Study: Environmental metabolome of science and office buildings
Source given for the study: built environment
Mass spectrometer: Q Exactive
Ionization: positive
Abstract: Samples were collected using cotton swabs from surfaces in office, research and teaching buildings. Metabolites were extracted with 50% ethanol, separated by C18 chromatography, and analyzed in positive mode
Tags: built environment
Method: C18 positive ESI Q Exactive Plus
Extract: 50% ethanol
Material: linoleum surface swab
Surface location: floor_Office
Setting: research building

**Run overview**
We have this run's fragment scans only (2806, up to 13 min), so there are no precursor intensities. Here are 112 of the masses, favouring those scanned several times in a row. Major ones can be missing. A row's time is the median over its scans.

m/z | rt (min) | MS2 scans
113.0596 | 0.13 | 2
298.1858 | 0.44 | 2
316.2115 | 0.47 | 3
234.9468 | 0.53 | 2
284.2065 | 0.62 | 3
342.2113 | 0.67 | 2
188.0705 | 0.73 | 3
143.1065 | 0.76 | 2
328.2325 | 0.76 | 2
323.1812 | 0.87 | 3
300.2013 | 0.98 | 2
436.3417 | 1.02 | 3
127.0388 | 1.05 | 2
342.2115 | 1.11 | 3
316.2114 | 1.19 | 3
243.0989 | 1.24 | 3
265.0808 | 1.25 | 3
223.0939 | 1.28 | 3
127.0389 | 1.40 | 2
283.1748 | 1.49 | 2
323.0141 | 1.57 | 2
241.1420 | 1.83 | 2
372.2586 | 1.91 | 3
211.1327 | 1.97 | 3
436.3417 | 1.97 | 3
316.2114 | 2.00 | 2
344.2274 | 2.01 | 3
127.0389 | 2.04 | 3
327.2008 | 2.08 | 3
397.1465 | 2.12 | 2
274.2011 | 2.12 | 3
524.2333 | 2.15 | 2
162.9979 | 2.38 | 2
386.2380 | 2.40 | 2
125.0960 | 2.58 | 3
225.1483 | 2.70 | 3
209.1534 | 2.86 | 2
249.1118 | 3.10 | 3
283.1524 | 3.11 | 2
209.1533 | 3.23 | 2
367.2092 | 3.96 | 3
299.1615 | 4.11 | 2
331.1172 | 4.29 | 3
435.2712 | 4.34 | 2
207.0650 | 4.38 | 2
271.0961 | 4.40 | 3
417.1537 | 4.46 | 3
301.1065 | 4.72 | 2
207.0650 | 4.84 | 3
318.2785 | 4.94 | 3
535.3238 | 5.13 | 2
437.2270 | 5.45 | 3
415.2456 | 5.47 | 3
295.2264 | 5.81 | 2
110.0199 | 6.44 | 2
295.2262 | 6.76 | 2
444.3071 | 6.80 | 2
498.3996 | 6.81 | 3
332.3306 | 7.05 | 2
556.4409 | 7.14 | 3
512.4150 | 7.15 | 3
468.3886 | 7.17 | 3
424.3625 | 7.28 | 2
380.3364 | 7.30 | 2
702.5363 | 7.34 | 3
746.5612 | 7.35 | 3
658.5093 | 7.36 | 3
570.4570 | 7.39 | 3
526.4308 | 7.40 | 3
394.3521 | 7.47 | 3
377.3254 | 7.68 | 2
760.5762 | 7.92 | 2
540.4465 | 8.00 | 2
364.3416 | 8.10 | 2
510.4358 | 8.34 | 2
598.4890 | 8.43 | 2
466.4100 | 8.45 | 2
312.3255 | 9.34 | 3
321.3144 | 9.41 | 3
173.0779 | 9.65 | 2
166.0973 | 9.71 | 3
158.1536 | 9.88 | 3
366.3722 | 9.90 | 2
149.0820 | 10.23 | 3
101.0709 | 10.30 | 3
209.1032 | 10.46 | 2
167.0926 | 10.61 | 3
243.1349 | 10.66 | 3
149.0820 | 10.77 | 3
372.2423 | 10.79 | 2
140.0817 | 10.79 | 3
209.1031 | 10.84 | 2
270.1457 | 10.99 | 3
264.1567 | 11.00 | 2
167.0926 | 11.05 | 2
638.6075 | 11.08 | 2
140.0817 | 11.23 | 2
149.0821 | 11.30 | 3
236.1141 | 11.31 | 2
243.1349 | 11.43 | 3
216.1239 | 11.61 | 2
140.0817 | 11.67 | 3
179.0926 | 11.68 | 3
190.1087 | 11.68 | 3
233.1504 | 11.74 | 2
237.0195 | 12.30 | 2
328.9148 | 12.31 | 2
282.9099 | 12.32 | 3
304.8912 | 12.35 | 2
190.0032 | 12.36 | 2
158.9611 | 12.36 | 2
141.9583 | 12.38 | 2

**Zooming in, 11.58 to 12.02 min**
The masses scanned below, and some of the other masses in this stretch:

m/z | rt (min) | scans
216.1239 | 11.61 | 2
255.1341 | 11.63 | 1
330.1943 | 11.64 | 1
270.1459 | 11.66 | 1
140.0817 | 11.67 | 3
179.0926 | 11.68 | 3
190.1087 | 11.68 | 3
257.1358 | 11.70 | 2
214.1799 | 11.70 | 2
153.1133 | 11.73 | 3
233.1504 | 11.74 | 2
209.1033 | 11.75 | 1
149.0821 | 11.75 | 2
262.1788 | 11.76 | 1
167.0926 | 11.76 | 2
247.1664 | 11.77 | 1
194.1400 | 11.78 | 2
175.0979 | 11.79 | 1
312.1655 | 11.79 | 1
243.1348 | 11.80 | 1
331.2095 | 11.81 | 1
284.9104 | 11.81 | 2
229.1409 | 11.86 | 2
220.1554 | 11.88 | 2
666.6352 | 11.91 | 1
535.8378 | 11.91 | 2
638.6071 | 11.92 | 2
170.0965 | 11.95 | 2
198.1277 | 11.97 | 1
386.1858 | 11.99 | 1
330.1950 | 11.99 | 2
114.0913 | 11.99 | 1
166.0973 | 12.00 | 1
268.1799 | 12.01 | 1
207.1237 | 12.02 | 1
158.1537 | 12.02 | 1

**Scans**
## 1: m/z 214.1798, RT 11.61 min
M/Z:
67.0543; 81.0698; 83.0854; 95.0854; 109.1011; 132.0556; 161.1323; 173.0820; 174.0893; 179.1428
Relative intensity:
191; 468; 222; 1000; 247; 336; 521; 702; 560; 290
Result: Likely formula C12H20O2 ([M+NH4]+, ion C12H24NO2+).
Assigned peaks: 179.1428 C12H19O+ (loss of H2O + NH3) | 161.1323 C12H17+ (loss of 2 H2O + NH3) | 109.1011 C8H13+ | 95.0854 C7H11+ | 83.0854 C6H11+ | 81.0698 C6H9+ | 67.0543 C5H7+

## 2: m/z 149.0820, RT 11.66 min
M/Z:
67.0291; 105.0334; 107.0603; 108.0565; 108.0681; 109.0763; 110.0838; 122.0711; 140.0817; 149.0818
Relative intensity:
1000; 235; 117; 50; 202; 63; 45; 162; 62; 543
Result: Likely formula C7H8N4 ([M+H]+, ion C7H9N4+).
Assigned peaks: 149.0818 C7H9N4+ precursor | 122.0711 C6H8N3+ (loss of HCN) | 109.0763 C6H9N2+ (loss of CN2) | 108.0681 C6H8N2+• | 108.0565 C5H6N3+ (loss of C2H3N) | 107.0603 C6H7N2+ (loss of CH2N2) | 67.0291 C3H3N2+ (loss of C4H6N2)
Chance of each structure for C7H8N4 [M+H]+: 9% (4,6-Dimethylpyrimidin-2-yl)cyanamide, Cc1cc(C)nc(NC#N)n1 | 9% (2,6-dimethylpyrimidin-4-yl)cyanamide, Cc1cc(NC#N)nc(C)n1 | 6% 5,7-dimethyl-[1,2,4]triazolo[1,5-a]pyrimidine, Cc1cc(C)n2ncnc2n1 | 76% none of these

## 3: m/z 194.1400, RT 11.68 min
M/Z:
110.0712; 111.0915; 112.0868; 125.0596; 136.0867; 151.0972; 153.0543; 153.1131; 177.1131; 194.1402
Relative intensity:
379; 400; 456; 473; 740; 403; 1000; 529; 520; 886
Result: Best ion formula, uncertain: C9H16N5+.
Assigned peaks: 194.1402 C9H16N5+ precursor | 153.1131 C7H13N4+ (loss of C2H3N) | 151.0972 C7H11N4+ (loss of C2H5N) | 136.0867 C7H10N3+ (loss of C2H6N2) | 112.0868 C5H10N3+ (loss of C4H6N2) | 111.0915 C6H11N2+ (loss of C3H5N3) | 110.0712 C5H8N3+ (loss of C4H8N2)

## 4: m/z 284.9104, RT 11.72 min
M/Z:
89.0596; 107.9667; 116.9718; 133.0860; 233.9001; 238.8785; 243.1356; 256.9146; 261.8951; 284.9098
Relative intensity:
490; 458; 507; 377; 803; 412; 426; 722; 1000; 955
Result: Reads as inorganic or metal-containing ion.

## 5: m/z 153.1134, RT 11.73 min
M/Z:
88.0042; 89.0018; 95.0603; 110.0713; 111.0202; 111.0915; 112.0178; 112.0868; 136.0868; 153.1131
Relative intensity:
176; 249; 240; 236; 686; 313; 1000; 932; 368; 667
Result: Ion formula C7H13N4+; adduct and structure open. A better scan would help confirm this.

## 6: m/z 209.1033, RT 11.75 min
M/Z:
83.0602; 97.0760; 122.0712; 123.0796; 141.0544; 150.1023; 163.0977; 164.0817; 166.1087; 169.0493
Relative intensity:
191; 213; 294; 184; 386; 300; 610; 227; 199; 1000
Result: Best ion formula, uncertain: C9H13N4O2+. A better scan would help confirm this.
Assigned peaks: 164.0817 C8H10N3O+ (loss of CH3NO) | 163.0977 C8H11N4+ (loss of CH2O2) | 150.1023 C8H12N3+ (loss of CHNO2) | 122.0712 C6H8N3+ (loss of C3H5NO2) | 97.0760 C5H9N2+ | 83.0602 C4H7N2+

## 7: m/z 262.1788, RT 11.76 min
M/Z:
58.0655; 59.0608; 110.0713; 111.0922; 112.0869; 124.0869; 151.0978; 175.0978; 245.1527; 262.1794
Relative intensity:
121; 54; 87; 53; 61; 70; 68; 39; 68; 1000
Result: Neutral losses: NH3 to 245.1527. By mass alone: 151.0978 C7H11N4+, 112.0869 C5H10N3+, 59.0608 C2H7N2+, 58.0655 C3H8N+. Formula candidates: C11H25ClN5+, score 0.11. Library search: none.

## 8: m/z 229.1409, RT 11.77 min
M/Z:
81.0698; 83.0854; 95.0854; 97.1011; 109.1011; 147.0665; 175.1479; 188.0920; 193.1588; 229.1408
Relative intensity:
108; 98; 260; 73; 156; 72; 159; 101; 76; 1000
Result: Formula: undetermined. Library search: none.

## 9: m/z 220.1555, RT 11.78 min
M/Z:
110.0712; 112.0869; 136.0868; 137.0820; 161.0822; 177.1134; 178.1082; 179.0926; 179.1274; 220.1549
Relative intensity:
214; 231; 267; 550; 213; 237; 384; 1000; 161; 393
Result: Best ion formula, uncertain: C11H18N5+.
Assigned peaks: 220.1549 C11H18N5+ precursor | 178.1082 C8H12N5+ (loss of C3H6) | 161.0822 C8H9N4+ (loss of C3H9N) | 137.0820 C6H9N4+ (loss of C5H9N) | 136.0868 C7H10N3+ (loss of C4H8N2) | 112.0869 C5H10N3+ | 110.0712 C5H8N3+

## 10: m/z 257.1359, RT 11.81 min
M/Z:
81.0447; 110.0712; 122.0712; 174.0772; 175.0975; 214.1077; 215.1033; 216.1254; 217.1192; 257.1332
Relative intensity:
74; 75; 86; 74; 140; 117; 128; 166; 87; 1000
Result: By mass alone: 122.0712 C6H8N3+, 110.0712 C5H8N3+, 81.0447 C4H5N2+. Possible markers: 110.0712 (histidine immonium). Formula: undetermined. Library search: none.

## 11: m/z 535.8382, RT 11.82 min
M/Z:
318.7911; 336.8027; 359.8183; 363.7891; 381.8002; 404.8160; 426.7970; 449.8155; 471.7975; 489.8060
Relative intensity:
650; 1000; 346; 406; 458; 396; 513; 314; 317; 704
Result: Reads as inorganic or metal-containing ion.

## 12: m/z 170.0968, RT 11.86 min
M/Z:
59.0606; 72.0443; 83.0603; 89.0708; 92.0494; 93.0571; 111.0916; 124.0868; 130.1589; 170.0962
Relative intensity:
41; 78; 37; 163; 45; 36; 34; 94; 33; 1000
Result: Best ion formula, uncertain: C12H12N+.

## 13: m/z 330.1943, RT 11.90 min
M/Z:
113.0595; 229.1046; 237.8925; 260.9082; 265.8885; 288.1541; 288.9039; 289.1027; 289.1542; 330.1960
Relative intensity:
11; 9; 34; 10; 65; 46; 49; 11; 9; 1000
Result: By mass alone: 113.0595 C6H9O2+. Formula: undetermined. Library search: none.

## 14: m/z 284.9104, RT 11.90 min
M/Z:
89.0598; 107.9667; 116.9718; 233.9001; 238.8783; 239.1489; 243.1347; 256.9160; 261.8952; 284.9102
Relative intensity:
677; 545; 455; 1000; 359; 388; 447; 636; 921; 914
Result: Reads as inorganic or metal-containing ion.

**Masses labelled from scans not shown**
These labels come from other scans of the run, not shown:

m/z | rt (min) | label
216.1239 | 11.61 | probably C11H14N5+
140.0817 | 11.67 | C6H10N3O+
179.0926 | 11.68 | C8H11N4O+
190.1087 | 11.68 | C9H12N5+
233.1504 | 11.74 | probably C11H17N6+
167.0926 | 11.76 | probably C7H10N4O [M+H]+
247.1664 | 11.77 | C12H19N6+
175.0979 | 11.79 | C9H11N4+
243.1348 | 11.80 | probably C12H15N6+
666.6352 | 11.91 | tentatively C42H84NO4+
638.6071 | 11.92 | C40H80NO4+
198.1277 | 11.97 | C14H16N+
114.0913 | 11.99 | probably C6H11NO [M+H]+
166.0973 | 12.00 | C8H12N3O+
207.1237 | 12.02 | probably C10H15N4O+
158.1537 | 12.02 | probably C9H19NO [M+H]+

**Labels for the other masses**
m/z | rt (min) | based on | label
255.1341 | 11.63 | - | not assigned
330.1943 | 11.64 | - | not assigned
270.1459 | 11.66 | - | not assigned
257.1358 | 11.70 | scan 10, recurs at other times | not assigned (perhaps background, or a peak's tail)
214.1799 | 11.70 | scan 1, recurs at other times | probably C12H20O2 [M+NH4]+ (perhaps background, or a peak's tail)
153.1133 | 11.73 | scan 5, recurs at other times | probably C7H13N4+ (perhaps background, or a peak's tail)
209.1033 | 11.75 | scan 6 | tentatively C9H13N4O2+
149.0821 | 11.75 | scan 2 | probably C7H8N4 [M+H]+
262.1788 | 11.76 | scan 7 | not assigned
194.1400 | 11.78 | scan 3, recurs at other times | tentatively C9H16N5+ (perhaps background, or a peak's tail)
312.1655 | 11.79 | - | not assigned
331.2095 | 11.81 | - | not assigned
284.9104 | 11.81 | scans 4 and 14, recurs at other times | probably an inorganic or metal-containing ion (perhaps background, or a peak's tail)
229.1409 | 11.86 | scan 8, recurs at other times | not assigned (perhaps background, or a peak's tail)
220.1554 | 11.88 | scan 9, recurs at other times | tentatively C11H18N5+ (perhaps background, or a peak's tail)
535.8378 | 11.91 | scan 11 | probably an inorganic or metal-containing ion
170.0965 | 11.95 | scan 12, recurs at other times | tentatively C12H12N+ (perhaps background, or a peak's tail)
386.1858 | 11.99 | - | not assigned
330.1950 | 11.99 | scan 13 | not assigned
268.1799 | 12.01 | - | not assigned